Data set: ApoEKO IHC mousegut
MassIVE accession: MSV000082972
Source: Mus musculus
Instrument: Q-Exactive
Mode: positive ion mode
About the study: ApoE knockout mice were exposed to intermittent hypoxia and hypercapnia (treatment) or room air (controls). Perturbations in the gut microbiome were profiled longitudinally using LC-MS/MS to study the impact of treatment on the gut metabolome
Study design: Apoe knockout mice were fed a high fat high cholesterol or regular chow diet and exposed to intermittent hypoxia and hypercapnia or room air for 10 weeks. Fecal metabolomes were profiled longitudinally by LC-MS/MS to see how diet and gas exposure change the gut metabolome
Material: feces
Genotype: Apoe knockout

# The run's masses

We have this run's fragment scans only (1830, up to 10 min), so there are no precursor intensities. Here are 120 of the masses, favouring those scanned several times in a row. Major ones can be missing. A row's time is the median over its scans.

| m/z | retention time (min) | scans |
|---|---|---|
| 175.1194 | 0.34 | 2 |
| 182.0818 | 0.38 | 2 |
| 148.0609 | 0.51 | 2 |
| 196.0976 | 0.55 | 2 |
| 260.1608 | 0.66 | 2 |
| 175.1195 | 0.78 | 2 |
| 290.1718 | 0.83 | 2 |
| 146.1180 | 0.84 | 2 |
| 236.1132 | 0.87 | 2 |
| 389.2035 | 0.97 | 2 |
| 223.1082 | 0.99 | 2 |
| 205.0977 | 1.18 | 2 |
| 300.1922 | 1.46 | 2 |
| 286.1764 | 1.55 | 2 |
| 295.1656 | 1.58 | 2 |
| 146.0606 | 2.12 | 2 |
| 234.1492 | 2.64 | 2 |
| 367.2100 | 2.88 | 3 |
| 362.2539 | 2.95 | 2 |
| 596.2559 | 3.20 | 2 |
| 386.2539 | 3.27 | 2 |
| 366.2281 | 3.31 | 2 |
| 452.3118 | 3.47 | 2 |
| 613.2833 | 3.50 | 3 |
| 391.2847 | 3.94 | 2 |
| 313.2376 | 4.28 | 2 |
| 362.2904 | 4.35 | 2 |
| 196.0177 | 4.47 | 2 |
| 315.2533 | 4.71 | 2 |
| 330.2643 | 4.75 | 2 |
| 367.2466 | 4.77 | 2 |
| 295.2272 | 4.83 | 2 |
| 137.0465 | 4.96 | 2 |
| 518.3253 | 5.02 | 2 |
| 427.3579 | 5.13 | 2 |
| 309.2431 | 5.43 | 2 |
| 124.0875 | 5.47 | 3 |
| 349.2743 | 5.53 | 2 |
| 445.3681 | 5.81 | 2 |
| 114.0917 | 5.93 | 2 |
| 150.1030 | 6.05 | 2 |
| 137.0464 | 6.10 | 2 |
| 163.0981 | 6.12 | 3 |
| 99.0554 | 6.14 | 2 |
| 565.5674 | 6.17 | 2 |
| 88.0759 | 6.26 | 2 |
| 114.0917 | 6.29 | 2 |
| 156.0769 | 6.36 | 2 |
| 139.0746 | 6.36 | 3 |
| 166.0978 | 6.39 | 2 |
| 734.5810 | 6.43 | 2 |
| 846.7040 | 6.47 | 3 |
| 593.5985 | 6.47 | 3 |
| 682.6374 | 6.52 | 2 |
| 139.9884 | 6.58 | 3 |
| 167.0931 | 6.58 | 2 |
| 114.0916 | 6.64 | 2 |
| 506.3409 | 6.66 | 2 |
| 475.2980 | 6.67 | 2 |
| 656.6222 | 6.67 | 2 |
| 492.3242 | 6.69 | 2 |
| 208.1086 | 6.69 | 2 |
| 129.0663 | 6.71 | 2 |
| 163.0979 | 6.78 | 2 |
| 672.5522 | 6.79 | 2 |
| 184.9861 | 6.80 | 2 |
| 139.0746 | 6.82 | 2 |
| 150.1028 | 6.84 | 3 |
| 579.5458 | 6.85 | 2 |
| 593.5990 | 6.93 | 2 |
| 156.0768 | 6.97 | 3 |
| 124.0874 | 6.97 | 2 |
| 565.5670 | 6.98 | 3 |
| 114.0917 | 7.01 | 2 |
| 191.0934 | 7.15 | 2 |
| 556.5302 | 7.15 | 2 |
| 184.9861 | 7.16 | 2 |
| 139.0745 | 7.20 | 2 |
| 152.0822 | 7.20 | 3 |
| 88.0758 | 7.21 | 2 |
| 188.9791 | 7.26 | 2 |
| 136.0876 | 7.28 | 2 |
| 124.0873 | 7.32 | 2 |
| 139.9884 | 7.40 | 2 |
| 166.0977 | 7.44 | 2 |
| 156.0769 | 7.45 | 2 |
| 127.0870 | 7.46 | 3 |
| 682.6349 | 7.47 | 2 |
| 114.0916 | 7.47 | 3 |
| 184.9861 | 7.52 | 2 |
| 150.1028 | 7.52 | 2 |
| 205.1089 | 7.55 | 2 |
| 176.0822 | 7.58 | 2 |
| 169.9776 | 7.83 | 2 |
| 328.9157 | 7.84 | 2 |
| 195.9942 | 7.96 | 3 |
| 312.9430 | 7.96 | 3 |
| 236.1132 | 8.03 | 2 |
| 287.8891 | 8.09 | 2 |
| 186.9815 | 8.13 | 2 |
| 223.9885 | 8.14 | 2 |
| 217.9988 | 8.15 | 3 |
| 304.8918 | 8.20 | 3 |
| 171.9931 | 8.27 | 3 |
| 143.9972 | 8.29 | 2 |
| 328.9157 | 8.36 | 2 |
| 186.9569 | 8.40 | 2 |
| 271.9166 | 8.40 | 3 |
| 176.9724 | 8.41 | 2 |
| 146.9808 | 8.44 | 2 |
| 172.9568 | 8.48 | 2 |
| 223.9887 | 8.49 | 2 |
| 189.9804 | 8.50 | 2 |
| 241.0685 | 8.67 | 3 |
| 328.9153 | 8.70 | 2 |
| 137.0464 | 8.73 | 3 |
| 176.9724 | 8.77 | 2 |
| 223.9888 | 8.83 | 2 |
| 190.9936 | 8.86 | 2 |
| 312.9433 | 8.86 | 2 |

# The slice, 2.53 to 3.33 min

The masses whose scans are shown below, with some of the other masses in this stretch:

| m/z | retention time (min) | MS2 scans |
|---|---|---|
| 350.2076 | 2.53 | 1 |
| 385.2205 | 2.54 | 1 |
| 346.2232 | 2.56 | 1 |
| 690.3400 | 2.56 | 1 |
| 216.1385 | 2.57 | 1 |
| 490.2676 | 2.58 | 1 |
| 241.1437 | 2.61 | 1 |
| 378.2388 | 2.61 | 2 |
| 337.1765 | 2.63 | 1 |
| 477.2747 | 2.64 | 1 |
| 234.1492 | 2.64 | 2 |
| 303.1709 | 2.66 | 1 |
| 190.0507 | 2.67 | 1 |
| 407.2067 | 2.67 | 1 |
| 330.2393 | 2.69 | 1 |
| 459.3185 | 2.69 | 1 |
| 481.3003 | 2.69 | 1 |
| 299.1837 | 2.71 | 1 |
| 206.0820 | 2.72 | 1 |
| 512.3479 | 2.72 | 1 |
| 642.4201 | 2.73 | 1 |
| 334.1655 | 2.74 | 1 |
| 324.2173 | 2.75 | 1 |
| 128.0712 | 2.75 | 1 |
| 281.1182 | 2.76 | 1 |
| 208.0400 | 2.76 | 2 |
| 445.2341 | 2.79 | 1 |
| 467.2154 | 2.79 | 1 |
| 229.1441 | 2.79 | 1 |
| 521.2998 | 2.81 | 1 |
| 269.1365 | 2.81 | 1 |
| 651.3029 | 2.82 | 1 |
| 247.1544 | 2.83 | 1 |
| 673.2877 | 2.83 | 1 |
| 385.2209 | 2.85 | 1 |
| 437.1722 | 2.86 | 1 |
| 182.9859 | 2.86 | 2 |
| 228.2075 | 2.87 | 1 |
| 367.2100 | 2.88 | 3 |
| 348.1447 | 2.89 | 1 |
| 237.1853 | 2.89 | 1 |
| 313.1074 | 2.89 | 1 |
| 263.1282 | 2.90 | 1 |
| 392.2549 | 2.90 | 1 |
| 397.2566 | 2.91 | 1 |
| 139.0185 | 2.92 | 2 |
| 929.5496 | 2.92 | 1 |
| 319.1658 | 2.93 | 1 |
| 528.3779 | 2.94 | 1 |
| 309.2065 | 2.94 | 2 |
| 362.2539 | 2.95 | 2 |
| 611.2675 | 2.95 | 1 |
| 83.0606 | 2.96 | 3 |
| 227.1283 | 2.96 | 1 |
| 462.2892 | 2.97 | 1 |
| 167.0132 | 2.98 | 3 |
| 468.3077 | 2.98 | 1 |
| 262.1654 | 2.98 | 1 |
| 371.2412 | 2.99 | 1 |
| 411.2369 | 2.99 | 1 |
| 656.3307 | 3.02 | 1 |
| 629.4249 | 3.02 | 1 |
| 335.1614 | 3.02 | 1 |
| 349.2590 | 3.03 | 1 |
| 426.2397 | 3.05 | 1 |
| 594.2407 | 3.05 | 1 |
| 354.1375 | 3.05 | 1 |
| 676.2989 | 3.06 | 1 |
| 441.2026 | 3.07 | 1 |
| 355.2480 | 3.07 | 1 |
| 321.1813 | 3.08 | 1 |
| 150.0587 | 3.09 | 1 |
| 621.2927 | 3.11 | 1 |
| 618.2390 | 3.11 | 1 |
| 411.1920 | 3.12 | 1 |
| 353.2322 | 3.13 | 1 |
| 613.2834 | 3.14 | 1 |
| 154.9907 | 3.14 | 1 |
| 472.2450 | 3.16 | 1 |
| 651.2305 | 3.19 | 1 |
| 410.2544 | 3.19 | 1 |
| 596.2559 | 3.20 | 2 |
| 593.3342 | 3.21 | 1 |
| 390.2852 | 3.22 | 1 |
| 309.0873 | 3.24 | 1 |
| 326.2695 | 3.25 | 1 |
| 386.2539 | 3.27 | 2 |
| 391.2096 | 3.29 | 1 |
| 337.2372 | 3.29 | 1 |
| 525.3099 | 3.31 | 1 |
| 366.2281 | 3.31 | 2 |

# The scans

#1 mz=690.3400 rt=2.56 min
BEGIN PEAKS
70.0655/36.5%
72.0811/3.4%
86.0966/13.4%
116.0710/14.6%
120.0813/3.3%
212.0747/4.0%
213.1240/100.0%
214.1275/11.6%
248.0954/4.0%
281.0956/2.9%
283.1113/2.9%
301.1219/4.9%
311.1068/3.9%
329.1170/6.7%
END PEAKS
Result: Composition C30H52N5O11S+; not identified further. Confidence 0.91.
Peak formulas, by exact mass: 329.1170 C14H21N2O5S+ | 248.0954 C10H18NO4S+ | 213.1240 C10H17N2O3+ | 116.0710 C5H10NO2+ | 86.0966 C5H12N+ | 70.0655 C4H8N+

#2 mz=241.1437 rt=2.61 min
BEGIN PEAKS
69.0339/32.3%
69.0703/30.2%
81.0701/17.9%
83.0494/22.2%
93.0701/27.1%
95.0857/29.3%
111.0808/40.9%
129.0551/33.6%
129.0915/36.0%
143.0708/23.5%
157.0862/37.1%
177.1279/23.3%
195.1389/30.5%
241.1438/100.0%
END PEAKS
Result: Precursor ion composition C13H21O4+; no structure assigned.
Peak formulas, by exact mass: 241.1438 C13H21O4+ (precursor) | 195.1389 C12H19O2+ loss of CH2O2 | 177.1279 C12H17O+ loss of CH2O2 + H2O | 157.0862 C8H13O3+ loss of C5H8O | 143.0708 C7H11O3+ loss of C6H10O | 129.0915 C7H13O2+ loss of C6H8O2 | 129.0551 C6H9O3+ loss of C7H12O | 111.0808 C7H11O+ loss of C6H10O3 | 95.0857 C7H11+ loss of C6H10O4 | 93.0701 C7H9+ loss of C6H12O4 | 83.0494 C5H7O+ loss of C8H14O3 | 81.0701 C6H9+ loss of C7H12O4 | 69.0703 C5H9+ loss of C8H12O4 | 69.0339 C4H5O+ loss of C9H16O3

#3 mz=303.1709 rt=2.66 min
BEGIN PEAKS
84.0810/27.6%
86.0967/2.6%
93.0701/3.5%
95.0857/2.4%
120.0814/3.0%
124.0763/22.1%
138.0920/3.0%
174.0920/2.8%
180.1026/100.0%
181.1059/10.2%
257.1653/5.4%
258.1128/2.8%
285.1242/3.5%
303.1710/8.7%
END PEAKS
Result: Tentative composition C17H23N2O3+. Confidence 0.53.
Peak formulas, by exact mass: 303.1710 C17H23N2O3+ (precursor) | 257.1653 C16H21N2O+ loss of CH2O2 | 180.1026 C10H14NO2+ loss of C7H9NO | 124.0763 C7H10NO+ loss of C10H13NO2 | 84.0810 C5H10N+

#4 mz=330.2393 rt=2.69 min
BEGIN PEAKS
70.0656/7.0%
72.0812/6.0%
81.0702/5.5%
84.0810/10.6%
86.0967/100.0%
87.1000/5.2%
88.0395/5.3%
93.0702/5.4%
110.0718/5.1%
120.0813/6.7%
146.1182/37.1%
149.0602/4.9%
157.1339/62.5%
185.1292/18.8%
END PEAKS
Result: Ion C16H32N3O4+, likely [M+H]+ of C16H31N3O4; structure open. Confidence 0.97.
Peak formulas, by exact mass: 185.1292 C9H17N2O2+ loss of C7H15NO2 | 157.1339 C8H17N2O+ loss of C8H15NO3 | 149.0602 C9H9O2+ | 146.1182 C7H16NO2+ loss of C9H16N2O2 | 120.0813 C8H10N+ | 110.0718 C5H8N3+ | 93.0702 C7H9+ | 88.0395 C3H6NO2+ | 86.0967 C5H12N+ | 84.0810 C5H10N+ | 81.0702 C6H9+ | 72.0812 C4H10N+ | 70.0656 C4H8N+

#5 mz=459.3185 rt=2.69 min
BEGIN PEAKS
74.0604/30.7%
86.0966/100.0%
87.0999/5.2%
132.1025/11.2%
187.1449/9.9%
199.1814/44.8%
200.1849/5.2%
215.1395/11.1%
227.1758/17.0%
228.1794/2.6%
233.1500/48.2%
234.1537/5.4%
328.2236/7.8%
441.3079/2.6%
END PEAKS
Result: Ion C22H43N4O6+, likely [M+H]+ of C22H42N4O6; structure open. Confidence 1.00.
Peak formulas, by exact mass: 328.2236 C16H30N3O4+ loss of C6H13NO2 | 233.1500 C10H21N2O4+ | 227.1758 C12H23N2O2+ | 215.1395 C10H19N2O3+ | 199.1814 C11H23N2O+ | 187.1449 C9H19N2O2+ | 132.1025 C6H14NO2+ | 86.0966 C5H12N+ | 74.0604 C3H8NO+

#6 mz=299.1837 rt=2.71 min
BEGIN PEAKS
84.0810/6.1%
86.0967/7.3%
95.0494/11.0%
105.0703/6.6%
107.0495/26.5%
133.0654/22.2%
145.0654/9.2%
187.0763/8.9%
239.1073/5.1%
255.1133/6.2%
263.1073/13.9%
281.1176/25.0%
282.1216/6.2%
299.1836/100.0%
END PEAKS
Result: Small ions: 107.0495 C7H7O+, 105.0703 C8H9+, 95.0494 C6H7O+, 86.0967 C5H12N+, 84.0810 C5H10N+. Often a marker: 86.0967 (leucine or isoleucine immonium), 84.0810 (lysine or pipecolate immonium); isomers are possible. No formula scored well. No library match.

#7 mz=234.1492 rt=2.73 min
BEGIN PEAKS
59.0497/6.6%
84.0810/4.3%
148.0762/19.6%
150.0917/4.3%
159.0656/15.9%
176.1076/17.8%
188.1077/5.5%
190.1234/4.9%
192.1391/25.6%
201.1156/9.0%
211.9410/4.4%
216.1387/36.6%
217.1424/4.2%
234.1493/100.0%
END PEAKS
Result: Composition C14H20NO2+; not identified further. Confidence 0.97.
Peak formulas, by exact mass: 234.1493 C14H20NO2+ (precursor) | 216.1387 C14H18NO+ loss of H2O | 201.1156 C13H15NO+• | 192.1391 C12H18NO+ loss of C2H2O | 190.1234 C12H16NO+ loss of C2H4O | 188.1077 C12H14NO+ loss of C2H6O | 176.1076 C11H14NO+ loss of C3H6O | 150.0917 C9H12NO+ loss of C5H8O | 148.0762 C9H10NO+ loss of C5H10O | 84.0810 C5H10N+ loss of C9H10O2 | 59.0497 C3H7O+ loss of C11H13NO

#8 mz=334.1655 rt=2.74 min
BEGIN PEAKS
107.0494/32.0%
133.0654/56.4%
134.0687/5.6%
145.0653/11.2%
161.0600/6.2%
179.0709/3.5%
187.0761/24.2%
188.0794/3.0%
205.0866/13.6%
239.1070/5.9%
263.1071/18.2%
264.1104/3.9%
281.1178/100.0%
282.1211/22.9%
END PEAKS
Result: Ion C18H24NO5+, likely [M+NH4]+ of C18H20O5; structure open. Confidence 0.97.
Peak formulas, by exact mass: 281.1178 C18H17O3+ loss of 2 H2O + NH3 | 263.1071 C18H15O2+ | 239.1070 C16H15O2+ | 205.0866 C12H13O3+ loss of C6H11NO2 | 187.0761 C12H11O2+ loss of C6H13NO3 | 161.0600 C10H9O2+ loss of C8H15NO3 | 145.0653 C10H9O+ loss of C8H15NO4 | 133.0654 C9H9O+ | 107.0494 C7H7O+

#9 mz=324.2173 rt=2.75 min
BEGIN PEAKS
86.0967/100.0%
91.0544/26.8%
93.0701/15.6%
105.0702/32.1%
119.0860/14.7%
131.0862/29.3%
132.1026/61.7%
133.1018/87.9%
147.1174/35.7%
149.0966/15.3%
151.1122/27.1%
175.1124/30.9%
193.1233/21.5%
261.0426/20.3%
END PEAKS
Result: Formula C18H29NO4, ion [M+H]+. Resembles JA-L-Ile (CCC=CCC1C(=O)CCC1CC(=O)NC(C(=O)O)C(C)CC) but not peak for peak; possibly an isomer.
Peak formulas, by exact mass: 193.1233 C12H17O2+ loss of C6H13NO2 | 175.1124 C12H15O+ loss of C6H15NO3 | 151.1122 C10H15O+ loss of C8H15NO3 | 149.0966 C10H13O+ loss of C8H17NO3 | 147.1174 C11H15+ loss of C7H15NO4 | 133.1018 C10H13+ loss of C8H17NO4 | 132.1026 C6H14NO2+ loss of C12H16O2 | 131.0862 C10H11+ loss of C8H19NO4 | 119.0860 C9H11+ | 105.0702 C8H9+ | 93.0701 C7H9+ | 91.0544 C7H7+ | 86.0967 C5H12N+

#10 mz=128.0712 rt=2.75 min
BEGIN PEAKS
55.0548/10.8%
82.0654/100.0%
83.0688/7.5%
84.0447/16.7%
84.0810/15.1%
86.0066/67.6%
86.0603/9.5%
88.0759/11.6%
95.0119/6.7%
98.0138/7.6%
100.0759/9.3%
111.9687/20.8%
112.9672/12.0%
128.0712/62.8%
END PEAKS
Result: Tentative composition C6H10NO2+. Confidence 0.90.
Peak formulas, by exact mass: 128.0712 C6H10NO2+ (precursor) | 100.0759 C5H10NO+ loss of CO | 86.0603 C4H8NO+ loss of C2H2O | 84.0810 C5H10N+ loss of CO2 | 84.0447 C4H6NO+ loss of C2H4O | 82.0654 C5H8N+ loss of CH2O2 | 55.0548 C4H7+ loss of C2H3NO2

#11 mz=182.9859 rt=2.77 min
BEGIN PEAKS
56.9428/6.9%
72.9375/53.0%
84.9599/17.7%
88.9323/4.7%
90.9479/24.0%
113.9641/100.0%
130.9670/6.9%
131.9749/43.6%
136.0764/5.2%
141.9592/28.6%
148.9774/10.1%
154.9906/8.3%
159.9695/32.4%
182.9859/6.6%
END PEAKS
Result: Likely inorganic or metal-containing ion. Confidence 0.80.

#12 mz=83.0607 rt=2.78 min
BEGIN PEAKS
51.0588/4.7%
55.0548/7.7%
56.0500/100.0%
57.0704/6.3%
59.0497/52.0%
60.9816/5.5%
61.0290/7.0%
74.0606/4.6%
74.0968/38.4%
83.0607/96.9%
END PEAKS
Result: Tentatively Fomepizole, Cc1cn[nH]c1 (C4H6N2, [M+H]+). Confidence 0.63.
Peak formulas, by exact mass: 83.0607 C4H7N2+ (precursor) | 56.0500 C3H6N+ loss of HCN
Chance of each structure for C4H6N2 [M+H]+: 63% Fomepizole, Cc1cn[nH]c1 | 6% 4-methylimidazole, Cc1cnc[nH]1 | 31% other

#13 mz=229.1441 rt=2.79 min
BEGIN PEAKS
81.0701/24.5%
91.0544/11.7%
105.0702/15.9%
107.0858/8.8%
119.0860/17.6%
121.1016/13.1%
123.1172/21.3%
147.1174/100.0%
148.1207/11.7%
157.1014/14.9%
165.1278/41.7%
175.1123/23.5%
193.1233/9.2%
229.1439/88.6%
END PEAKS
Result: Composition C12H21O4+; not identified further. Confidence 1.00.
Peak formulas, by exact mass: 229.1439 C12H21O4+ (precursor) | 193.1233 C12H17O2+ loss of 2 H2O | 175.1123 C12H15O+ loss of 3 H2O | 165.1278 C11H17O+ loss of CH2O2 + H2O | 157.1014 C12H13+ | 147.1174 C11H15+ | 123.1172 C9H15+ loss of C3H6O4 | 121.1016 C9H13+ loss of C3H8O4 | 119.0860 C9H11+ | 107.0858 C8H11+ loss of C4H10O4 | 105.0702 C8H9+ | 91.0544 C7H7+ | 81.0701 C6H9+ loss of C6H12O4

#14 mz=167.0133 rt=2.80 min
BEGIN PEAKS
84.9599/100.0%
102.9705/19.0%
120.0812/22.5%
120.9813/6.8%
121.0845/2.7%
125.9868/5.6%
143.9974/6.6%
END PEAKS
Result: Probably not a sample metabolite as such: calcium adduct ion, CaC5H7N2O2+. Confidence 0.86.

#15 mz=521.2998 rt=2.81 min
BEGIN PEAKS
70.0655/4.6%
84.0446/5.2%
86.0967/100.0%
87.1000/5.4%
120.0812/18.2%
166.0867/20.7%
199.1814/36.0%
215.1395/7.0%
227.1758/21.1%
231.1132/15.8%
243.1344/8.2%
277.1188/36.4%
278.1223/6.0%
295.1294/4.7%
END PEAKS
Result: Ion C26H41N4O7+, likely [M+H]+ of C26H40N4O7; structure open. Confidence 1.00.
Peak formulas, by exact mass: 295.1294 C14H19N2O5+ | 277.1188 C14H17N2O4+ | 243.1344 C11H19N2O4+ | 231.1132 C13H15N2O2+ | 227.1758 C12H23N2O2+ | 215.1395 C10H19N2O3+ | 199.1814 C11H23N2O+ | 166.0867 C9H12NO2+ | 120.0812 C8H10N+ | 86.0967 C5H12N+ | 84.0446 C4H6NO+ | 70.0655 C4H8N+
Chance of each structure for C26H40N4O7 [M+H]+: 11% CCC(C)C(N)C(=O)NC(C(=O)NC(CCC(=O)O)C(=O)NC(Cc1ccccc1)C(=O)O)C(C)CC (in silico) | 4% CCC(C)C(N)C(=O)NC(CC(C)C)C(=O)NC(CCC(=O)O)C(=O)NC(Cc1ccccc1)C(=O)O (in silico) | 4% CCC(C)C(NC(=O)C(N)CC(C)C)C(=O)NC(CCC(=O)O)C(=O)NC(Cc1ccccc1)C(=O)O (in silico) | 81% other

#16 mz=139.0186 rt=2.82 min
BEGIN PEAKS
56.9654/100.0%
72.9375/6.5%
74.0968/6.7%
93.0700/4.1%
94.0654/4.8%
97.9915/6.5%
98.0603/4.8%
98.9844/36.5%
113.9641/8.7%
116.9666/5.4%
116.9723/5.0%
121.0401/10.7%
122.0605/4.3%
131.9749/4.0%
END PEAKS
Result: Likely inorganic or metal-containing ion. This scan alone may not settle the call. Confidence 0.74.

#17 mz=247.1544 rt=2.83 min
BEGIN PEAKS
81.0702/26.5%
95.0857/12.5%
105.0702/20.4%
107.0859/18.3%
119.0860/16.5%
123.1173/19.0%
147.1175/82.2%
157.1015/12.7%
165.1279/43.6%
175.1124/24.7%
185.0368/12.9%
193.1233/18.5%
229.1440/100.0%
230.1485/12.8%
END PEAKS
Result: Ion C12H23O5+, likely [M+H]+ of C12H22O5; structure open. Confidence 0.96.
Peak formulas, by exact mass: 229.1440 C12H21O4+ loss of H2O | 193.1233 C12H17O2+ loss of 3 H2O | 175.1124 C12H15O+ | 165.1279 C11H17O+ | 157.1015 C12H13+ | 147.1175 C11H15+ | 123.1173 C9H15+ loss of C3H8O5 | 119.0860 C9H11+ | 107.0859 C8H11+ | 105.0702 C8H9+ | 95.0857 C7H11+ loss of C5H12O5 | 81.0702 C6H9+ loss of C6H14O5

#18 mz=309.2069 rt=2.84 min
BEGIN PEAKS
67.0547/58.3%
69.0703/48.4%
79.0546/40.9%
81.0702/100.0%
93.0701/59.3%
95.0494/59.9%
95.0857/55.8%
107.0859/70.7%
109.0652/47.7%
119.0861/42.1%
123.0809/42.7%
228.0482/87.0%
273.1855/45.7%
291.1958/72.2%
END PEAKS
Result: Losses from the precursor: H2O to 291.1958, 2 H2O to 273.1855. Small ions: 123.0809 C8H11O+, 119.0861 C9H11+, 109.0652 C7H9O+, 107.0859 C8H11+, 95.0857 C7H11+, 95.0494 C6H7O+, 93.0701 C7H9+, 81.0702 C6H9+, 79.0546 C6H7+, 69.0703 C5H9+, 67.0547 C5H7+. No formula scored well. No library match.

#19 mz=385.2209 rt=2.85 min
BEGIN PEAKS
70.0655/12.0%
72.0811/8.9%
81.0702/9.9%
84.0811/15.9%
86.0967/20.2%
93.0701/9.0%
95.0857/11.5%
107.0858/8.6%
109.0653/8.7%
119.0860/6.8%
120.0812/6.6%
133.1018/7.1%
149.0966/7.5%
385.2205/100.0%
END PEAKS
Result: Small ions: 149.0966 C10H13O+, 133.1018 C10H13+, 120.0812 C8H10N+, 119.0860 C9H11+, 109.0653 C7H9O+, 107.0858 C8H11+, 95.0857 C7H11+, 93.0701 C7H9+, 86.0967 C5H12N+, 84.0811 C5H10N+, 81.0702 C6H9+, 72.0811 C4H10N+, 70.0655 C4H8N+. Often a marker: 120.0812 (phenylalanine immonium), 86.0967 (leucine or isoleucine immonium), 84.0811 (lysine or pipecolate immonium); isomers are possible. No formula scored well. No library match.

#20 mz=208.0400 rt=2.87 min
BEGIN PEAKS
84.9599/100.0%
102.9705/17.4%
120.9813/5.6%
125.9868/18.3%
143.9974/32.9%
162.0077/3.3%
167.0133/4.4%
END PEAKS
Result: Probably not a sample metabolite as such: calcium adduct ion, CaC7H10N3O2+. Confidence 0.80.

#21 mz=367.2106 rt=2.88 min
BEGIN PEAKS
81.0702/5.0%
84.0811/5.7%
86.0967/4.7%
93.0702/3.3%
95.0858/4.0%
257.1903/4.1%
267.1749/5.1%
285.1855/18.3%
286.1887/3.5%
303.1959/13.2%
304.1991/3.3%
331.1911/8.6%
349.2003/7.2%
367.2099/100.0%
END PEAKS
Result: Losses from the precursor: H2O to 349.2003, 2 H2O to 331.1911, CH2O2 + H2O to 303.1959. Small ions: 95.0858 C7H11+, 93.0702 C7H9+, 86.0967 C5H12N+, 84.0811 C5H10N+, 81.0702 C6H9+. Often a marker: 86.0967 (leucine or isoleucine immonium), 84.0811 (lysine or pipecolate immonium); isomers are possible. No formula scored well. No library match.

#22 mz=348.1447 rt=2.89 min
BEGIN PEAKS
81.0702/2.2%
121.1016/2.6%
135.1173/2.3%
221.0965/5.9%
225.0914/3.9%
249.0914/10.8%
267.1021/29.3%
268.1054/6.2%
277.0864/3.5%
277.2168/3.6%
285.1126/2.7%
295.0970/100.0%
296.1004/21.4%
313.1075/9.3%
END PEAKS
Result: Ion C18H22NO6+, likely [M+NH4]+ of C18H18O6; structure open. Confidence 0.99.
Peak formulas, by exact mass: 313.1075 C18H17O5+ loss of H2O + NH3 | 295.0970 C18H15O4+ loss of 2 H2O + NH3 | 267.1021 C17H15O3+ | 249.0914 C17H13O2+ | 221.0965 C16H13O+
Chance of each structure for C18H18O6 [M+NH4]+: 21% O=C(O)CCc1ccc(O)c(-c2cc(CCC(=O)O)ccc2O)c1 | 5% 2,2-bis(3-hydroxyphenyl)hexanedioic acid, O=C(O)CCCC(C(=O)O)(c1cccc(O)c1)c1cccc(O)c1 | 74% other

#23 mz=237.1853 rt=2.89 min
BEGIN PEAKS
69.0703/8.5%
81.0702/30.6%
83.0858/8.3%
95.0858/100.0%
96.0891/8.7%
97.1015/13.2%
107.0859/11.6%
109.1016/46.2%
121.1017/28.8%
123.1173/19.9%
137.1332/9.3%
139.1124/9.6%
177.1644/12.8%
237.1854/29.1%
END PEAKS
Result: Ion C15H25O2+, likely [M+H]+ of C15H24O2; structure open. Confidence 0.87.
Peak formulas, by exact mass: 237.1854 C15H25O2+ (precursor) | 177.1644 C13H21+ loss of C2H4O2 | 139.1124 C9H15O+ loss of C6H10O | 137.1332 C10H17+ loss of C5H8O2 | 123.1173 C9H15+ loss of C6H10O2 | 121.1017 C9H13+ loss of C6H12O2 | 109.1016 C8H13+ loss of C7H12O2 | 107.0859 C8H11+ loss of C7H14O2 | 97.1015 C7H13+ loss of C8H12O2 | 95.0858 C7H11+ loss of C8H14O2 | 83.0858 C6H11+ loss of C9H14O2 | 81.0702 C6H9+ loss of C9H16O2 | 69.0703 C5H9+ loss of C10H16O2

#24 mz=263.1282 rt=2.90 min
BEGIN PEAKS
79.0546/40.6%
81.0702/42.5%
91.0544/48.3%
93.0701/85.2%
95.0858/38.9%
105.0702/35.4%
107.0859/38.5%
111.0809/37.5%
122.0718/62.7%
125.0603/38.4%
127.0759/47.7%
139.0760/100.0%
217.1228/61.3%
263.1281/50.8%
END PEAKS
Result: Losses from the precursor: CH2O2 to 217.1228. Small ions: 139.0760 C8H11O2+, 127.0759 C7H11O2+, 125.0603 C7H9O2+, 122.0718 C6H8N3+, 111.0809 C7H11O+, 107.0859 C8H11+, 105.0702 C8H9+, 95.0858 C7H11+, 93.0701 C7H9+, 91.0544 C7H7+, 81.0702 C6H9+, 79.0546 C6H7+. Often a marker: 91.0544 (benzyl or tropylium); isomers are possible. No formula scored well. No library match.

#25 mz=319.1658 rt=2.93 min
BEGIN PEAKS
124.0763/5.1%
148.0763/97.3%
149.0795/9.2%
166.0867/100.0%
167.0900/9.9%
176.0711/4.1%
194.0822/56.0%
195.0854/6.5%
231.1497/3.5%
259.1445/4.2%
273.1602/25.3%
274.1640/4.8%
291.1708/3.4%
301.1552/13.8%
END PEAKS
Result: Ion C17H23N2O4+, likely [M+H]+ of C17H22N2O4; structure open. Confidence 0.96.
Peak formulas, by exact mass: 301.1552 C17H21N2O3+ loss of H2O | 273.1602 C16H21N2O2+ loss of CH2O2 | 259.1445 C15H19N2O2+ loss of C2H4O2 | 194.0822 C10H12NO3+ loss of C7H11NO | 176.0711 C10H10NO2+ loss of C7H13NO2 | 166.0867 C9H12NO2+ loss of C8H11NO2 | 148.0763 C9H10NO+ loss of C8H13NO3 | 124.0763 C7H10NO+ loss of C10H13NO3

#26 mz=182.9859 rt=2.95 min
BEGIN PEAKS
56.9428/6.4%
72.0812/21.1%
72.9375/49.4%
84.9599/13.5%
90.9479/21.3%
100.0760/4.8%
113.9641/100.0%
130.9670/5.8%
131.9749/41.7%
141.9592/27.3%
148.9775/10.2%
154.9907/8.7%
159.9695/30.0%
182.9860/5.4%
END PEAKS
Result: Likely inorganic or metal-containing ion. Confidence 0.80.

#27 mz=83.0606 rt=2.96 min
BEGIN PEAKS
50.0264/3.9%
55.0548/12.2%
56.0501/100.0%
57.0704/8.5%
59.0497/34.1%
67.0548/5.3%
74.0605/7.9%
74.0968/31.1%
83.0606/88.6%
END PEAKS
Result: Tentatively Fomepizole, Cc1cn[nH]c1 (C4H6N2, [M+H]+). Confidence 0.62.
Peak formulas, by exact mass: 83.0606 C4H7N2+ (precursor) | 56.0501 C3H6N+ loss of HCN
Chance of each structure for C4H6N2 [M+H]+: 62% Fomepizole, Cc1cn[nH]c1 | 6% 4-methylimidazole, Cc1cnc[nH]1 | 32% other

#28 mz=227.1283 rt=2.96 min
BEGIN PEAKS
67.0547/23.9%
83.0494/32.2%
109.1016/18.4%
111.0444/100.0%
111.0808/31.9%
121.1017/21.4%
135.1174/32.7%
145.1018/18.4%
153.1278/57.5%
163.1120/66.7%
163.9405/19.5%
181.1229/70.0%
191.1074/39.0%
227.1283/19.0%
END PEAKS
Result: Composition C12H19O4+; not identified further. Possibly formed in the source. Confidence 1.00.
Peak formulas, by exact mass: 227.1283 C12H19O4+ (precursor) | 191.1074 C12H15O2+ loss of 2 H2O | 181.1229 C11H17O2+ loss of CH2O2 | 163.1120 C11H15O+ loss of CH2O2 + H2O | 153.1278 C10H17O+ loss of C2H2O3 | 145.1018 C11H13+ | 135.1174 C10H15+ loss of C2H4O4 | 121.1017 C9H13+ loss of C3H6O4 | 111.0808 C7H11O+ loss of C5H8O3 | 111.0444 C6H7O2+ loss of C6H12O2 | 109.1016 C8H13+ loss of C4H6O4 | 83.0494 C5H7O+ loss of C7H12O3 | 67.0547 C5H7+ loss of C7H12O4

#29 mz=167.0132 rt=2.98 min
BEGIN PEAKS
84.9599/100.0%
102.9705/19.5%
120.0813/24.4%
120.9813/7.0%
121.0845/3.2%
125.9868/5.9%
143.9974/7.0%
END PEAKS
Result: Probably not a sample metabolite as such: calcium adduct ion, CaC5H7N2O2+. Confidence 0.86.

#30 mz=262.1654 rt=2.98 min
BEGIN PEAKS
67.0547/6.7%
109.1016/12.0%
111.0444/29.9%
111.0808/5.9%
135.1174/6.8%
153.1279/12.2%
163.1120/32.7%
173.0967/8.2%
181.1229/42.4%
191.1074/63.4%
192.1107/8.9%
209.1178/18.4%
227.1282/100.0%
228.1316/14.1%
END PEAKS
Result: Ion C12H24NO5+, likely [M+NH4]+ of C12H20O5; structure open. Confidence 0.99.
Peak formulas, by exact mass: 227.1282 C12H19O4+ loss of H2O + NH3 | 209.1178 C12H17O3+ loss of 2 H2O + NH3 | 191.1074 C12H15O2+ | 181.1229 C11H17O2+ | 173.0967 C12H13O+ | 163.1120 C11H15O+ | 153.1279 C10H17O+ loss of C2H7NO4 | 135.1174 C10H15+ | 111.0808 C7H11O+ loss of C5H13NO4 | 111.0444 C6H7O2+ | 109.1016 C8H13+ loss of C4H11NO5 | 67.0547 C5H7+ loss of C7H17NO5

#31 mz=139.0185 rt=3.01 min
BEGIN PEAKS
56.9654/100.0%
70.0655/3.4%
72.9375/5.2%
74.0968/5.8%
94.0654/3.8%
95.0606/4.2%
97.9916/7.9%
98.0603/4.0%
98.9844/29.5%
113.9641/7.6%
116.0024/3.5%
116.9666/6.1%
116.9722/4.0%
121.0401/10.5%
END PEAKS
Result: Likely inorganic or metal-containing ion. This scan alone may not settle the call. Confidence 0.77.

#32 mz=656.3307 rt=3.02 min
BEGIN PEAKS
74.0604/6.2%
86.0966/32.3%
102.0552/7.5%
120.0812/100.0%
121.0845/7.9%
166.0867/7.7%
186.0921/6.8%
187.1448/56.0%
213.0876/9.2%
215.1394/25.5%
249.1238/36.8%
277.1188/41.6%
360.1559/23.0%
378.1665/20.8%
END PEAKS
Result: Ion C33H46N5O9+, likely [M+H]+ of C33H45N5O9; structure open. Confidence 1.00.
Peak formulas, by exact mass: 378.1665 C18H24N3O6+ | 360.1559 C18H22N3O5+ | 277.1188 C14H17N2O4+ | 249.1238 C13H17N2O3+ | 215.1394 C10H19N2O3+ | 213.0876 C9H13N2O4+ | 187.1448 C9H19N2O2+ | 186.0921 C12H12NO+ | 166.0867 C9H12NO2+ | 120.0812 C8H10N+ | 102.0552 C4H8NO2+ | 86.0966 C5H12N+ | 74.0604 C3H8NO+
Chance of each structure for C33H45N5O9 [M+H]+: 7% CCC(C)C(NC(=O)C(NC(=O)C(CCC(=O)O)NC(=O)C(N)Cc1ccccc1)C(C)O)C(=O)NC(Cc1ccccc1)C(=O)O (in silico) | 6% CC(C)CC(NC(=O)C(NC(=O)C(CCC(=O)O)NC(=O)C(N)Cc1ccccc1)C(C)O)C(=O)NC(Cc1ccccc1)C(=O)O (in silico) | 87% other

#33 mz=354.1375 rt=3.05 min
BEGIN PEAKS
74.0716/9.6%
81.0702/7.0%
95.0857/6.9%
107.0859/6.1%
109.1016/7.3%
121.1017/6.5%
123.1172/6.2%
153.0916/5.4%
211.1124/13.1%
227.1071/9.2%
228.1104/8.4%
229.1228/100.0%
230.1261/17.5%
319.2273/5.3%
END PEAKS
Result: Small ions: 153.0916 C9H13O2+, 123.1172 C9H15+, 121.1017 C9H13+, 109.1016 C8H13+, 107.0859 C8H11+, 95.0857 C7H11+, 81.0702 C6H9+, 74.0716 C2H8N3+. Ranked ion formulas (unconfirmed): C17H24NO5S+ 0.18. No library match.

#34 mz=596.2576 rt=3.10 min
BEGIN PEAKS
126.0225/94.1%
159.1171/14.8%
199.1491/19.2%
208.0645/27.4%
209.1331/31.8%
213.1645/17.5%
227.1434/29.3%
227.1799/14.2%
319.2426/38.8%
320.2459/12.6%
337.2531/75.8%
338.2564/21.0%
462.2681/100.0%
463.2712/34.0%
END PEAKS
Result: Composition C26H46NO10S2+; not identified further. Confidence 0.97. Likely class: Steroids and steroid derivatives.
Peak formulas, by exact mass: 337.2531 C24H33O+ | 319.2426 C24H31+ | 227.1799 C17H23+ | 227.1434 C16H19O+ | 213.1645 C16H21+ | 209.1331 C16H17+ | 208.0645 C7H14NO4S+ | 199.1491 C15H19+ | 159.1171 C12H15+ | 126.0225 C2H8NO3S+

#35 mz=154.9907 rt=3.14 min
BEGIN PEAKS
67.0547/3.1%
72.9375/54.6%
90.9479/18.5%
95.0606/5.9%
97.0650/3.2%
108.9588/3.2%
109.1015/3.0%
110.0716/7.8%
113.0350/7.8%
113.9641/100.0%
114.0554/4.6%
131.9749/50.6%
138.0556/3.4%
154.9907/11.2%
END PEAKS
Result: Likely inorganic or metal-containing ion. Confidence 0.80.

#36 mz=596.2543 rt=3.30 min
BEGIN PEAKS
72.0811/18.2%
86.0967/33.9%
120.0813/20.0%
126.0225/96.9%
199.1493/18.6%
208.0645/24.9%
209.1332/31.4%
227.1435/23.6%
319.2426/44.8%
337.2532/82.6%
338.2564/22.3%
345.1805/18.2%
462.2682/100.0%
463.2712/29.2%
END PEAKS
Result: Composition C26H46NO10S2+; not identified further. Confidence 0.96.
Peak formulas, by exact mass: 337.2532 C24H33O+ | 319.2426 C24H31+ | 227.1435 C16H19O+ | 209.1332 C16H17+ | 208.0645 C7H14NO4S+ | 199.1493 C15H19+ | 126.0225 C2H8NO3S+ | 120.0813 C8H10N+ | 86.0967 C5H12N+ | 72.0811 C4H10N+

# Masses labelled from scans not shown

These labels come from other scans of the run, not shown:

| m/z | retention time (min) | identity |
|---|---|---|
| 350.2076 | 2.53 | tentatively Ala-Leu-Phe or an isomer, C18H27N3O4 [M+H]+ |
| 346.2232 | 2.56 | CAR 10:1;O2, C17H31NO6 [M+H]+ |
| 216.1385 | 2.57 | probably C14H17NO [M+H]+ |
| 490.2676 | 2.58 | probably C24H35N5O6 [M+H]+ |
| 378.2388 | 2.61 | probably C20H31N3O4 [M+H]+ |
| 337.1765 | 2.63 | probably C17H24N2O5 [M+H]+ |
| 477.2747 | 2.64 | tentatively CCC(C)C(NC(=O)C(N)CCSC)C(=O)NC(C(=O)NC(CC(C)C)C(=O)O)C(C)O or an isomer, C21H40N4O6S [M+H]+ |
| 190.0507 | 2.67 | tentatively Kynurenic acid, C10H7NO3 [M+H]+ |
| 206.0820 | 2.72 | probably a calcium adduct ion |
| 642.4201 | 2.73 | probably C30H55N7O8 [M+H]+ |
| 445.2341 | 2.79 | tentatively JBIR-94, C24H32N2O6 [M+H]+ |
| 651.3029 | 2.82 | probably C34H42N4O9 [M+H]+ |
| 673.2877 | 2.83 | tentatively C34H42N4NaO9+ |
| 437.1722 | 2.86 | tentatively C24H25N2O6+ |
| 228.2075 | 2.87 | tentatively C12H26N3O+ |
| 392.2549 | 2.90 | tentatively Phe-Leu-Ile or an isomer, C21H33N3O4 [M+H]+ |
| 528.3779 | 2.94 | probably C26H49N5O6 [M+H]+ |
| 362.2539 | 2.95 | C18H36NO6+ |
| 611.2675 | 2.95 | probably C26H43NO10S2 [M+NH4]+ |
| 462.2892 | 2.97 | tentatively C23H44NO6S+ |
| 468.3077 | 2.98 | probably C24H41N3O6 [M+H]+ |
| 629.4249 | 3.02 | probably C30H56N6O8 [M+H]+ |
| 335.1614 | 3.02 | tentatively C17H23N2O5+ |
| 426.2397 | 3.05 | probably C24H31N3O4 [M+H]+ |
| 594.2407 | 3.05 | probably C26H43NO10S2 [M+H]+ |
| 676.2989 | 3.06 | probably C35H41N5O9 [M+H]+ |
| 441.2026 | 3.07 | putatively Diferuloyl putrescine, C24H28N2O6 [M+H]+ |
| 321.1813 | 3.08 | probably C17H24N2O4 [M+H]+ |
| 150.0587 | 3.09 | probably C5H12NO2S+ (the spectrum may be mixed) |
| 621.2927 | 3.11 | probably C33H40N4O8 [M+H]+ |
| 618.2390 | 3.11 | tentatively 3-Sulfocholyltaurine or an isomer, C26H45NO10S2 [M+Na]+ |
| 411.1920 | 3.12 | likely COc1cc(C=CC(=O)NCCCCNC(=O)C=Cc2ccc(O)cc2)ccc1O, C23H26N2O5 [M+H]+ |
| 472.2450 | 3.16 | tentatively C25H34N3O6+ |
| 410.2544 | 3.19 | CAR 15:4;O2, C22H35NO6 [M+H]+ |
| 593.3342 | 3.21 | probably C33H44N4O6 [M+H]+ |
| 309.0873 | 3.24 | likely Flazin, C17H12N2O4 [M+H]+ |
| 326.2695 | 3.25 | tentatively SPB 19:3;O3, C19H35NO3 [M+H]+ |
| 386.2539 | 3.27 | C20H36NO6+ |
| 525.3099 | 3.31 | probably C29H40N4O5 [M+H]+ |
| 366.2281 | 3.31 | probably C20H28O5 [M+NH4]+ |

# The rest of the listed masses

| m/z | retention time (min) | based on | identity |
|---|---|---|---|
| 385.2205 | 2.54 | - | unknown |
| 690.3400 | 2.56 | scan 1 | C30H52N5O11S+ |
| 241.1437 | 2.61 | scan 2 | C13H21O4+ |
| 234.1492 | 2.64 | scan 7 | C14H20NO2+ |
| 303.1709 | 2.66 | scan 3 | tentatively C17H23N2O3+ |
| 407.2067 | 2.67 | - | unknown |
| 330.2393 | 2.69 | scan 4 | probably C16H31N3O4 [M+H]+ |
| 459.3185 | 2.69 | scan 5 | probably C22H42N4O6 [M+H]+ |
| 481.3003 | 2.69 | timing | probably [M+Na]+ of the molecule that gives 459.3185 (C22H42N4O6) |
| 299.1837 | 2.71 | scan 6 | unknown |
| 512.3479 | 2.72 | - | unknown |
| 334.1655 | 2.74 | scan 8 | probably C18H20O5 [M+NH4]+ |
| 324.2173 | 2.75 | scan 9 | tentatively JA-L-Ile or an isomer, C18H29NO4 [M+H]+ |
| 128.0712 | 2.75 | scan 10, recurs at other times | tentatively C6H10NO2+ (perhaps background, or a peak's tail) |
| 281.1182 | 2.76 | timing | probably [M+H-2H2O]+ of the molecule that gives 334.1655 (C18H20O5) |
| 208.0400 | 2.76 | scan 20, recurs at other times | probably a calcium adduct ion (perhaps background, or a peak's tail) |
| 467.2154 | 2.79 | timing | probably [M+Na]+ of the molecule that gives 445.2341 (tentatively JBIR-94) |
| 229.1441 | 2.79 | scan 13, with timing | probably [M+H-H2O]+ of the molecule that gives 247.1544 (C12H22O5) |
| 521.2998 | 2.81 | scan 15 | probably C26H40N4O7 [M+H]+ |
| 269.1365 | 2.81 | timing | probably [M+Na]+ of the molecule that gives 247.1544 (C12H22O5) |
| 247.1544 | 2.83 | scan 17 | probably C12H22O5 [M+H]+ |
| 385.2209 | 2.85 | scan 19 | unknown |
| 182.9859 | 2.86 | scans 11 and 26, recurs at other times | probably an inorganic or metal-containing ion (perhaps background, or a peak's tail) |
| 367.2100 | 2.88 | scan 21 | unknown |
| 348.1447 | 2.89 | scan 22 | probably C18H18O6 [M+NH4]+ |
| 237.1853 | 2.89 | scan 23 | probably C15H24O2 [M+H]+ |
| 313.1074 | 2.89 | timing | probably [M+H-H2O]+ of the molecule that gives 348.1447 (C18H18O6) |
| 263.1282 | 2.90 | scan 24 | unknown |
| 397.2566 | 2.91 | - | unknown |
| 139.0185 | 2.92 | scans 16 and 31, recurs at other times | probably an inorganic or metal-containing ion (perhaps background, or a peak's tail) |
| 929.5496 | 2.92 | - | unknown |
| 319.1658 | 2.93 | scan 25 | probably C17H22N2O4 [M+H]+ |
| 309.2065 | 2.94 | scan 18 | unknown |
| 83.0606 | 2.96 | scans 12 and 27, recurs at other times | tentatively Fomepizole, C4H6N2 [M+H]+ (perhaps background, or a peak's tail) |
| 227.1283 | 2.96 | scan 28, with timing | probably [M+H-H2O]+ of the molecule that gives 262.1654 (C12H20O5) |
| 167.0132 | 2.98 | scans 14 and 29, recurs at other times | probably a calcium adduct ion (perhaps background, or a peak's tail) |
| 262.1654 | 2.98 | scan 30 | probably C12H20O5 [M+NH4]+ |
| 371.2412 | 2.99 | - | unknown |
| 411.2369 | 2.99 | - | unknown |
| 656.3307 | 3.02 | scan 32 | probably C33H45N5O9 [M+H]+ |
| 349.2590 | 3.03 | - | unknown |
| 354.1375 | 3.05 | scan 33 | unknown |
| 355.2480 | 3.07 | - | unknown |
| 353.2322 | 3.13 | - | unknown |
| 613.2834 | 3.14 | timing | probably [M+NH4]+ of the molecule that gives 618.2390 (tentatively 3-Sulfocholyltaurine or an isomer) |
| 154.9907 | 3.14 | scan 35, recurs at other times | probably an inorganic or metal-containing ion (perhaps background, or a peak's tail) |
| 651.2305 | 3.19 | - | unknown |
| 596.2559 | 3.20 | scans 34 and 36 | C26H46NO10S2+ |
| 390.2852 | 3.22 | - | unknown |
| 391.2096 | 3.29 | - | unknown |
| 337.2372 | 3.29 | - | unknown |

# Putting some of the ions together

- At 2.69 min, 2 masses probably come from one molecule, C22H42N4O6: 459.3185 [M+H]+ and 481.3003 [M+Na]+.
- At 2.74 min, 2 masses probably come from one molecule, C18H20O5: 334.1655 [M+NH4]+ and 281.1182 [M+H-2H2O]+.
- At 2.79 min, 2 masses probably come from one molecule, tentatively JBIR-94 (C24H32N2O6): 445.2341 [M+H]+ and 467.2154 [M+Na]+.
- At 2.83 min, 3 masses probably come from one molecule, C12H22O5: 247.1544 [M+H]+, 269.1365 [M+Na]+ and 229.1441 [M+H-H2O]+.
- At 2.89 min, 2 masses probably come from one molecule, C18H18O6: 348.1447 [M+NH4]+ and 313.1074 [M+H-H2O]+.
- At 2.98 min, 2 masses probably come from one molecule, C12H20O5: 262.1654 [M+NH4]+ and 227.1283 [M+H-H2O]+.
- At 3.11 min, 2 masses probably come from one molecule, tentatively 3-Sulfocholyltaurine or an isomer (C26H45NO10S2): 618.2390 [M+Na]+ and 613.2834 [M+NH4]+.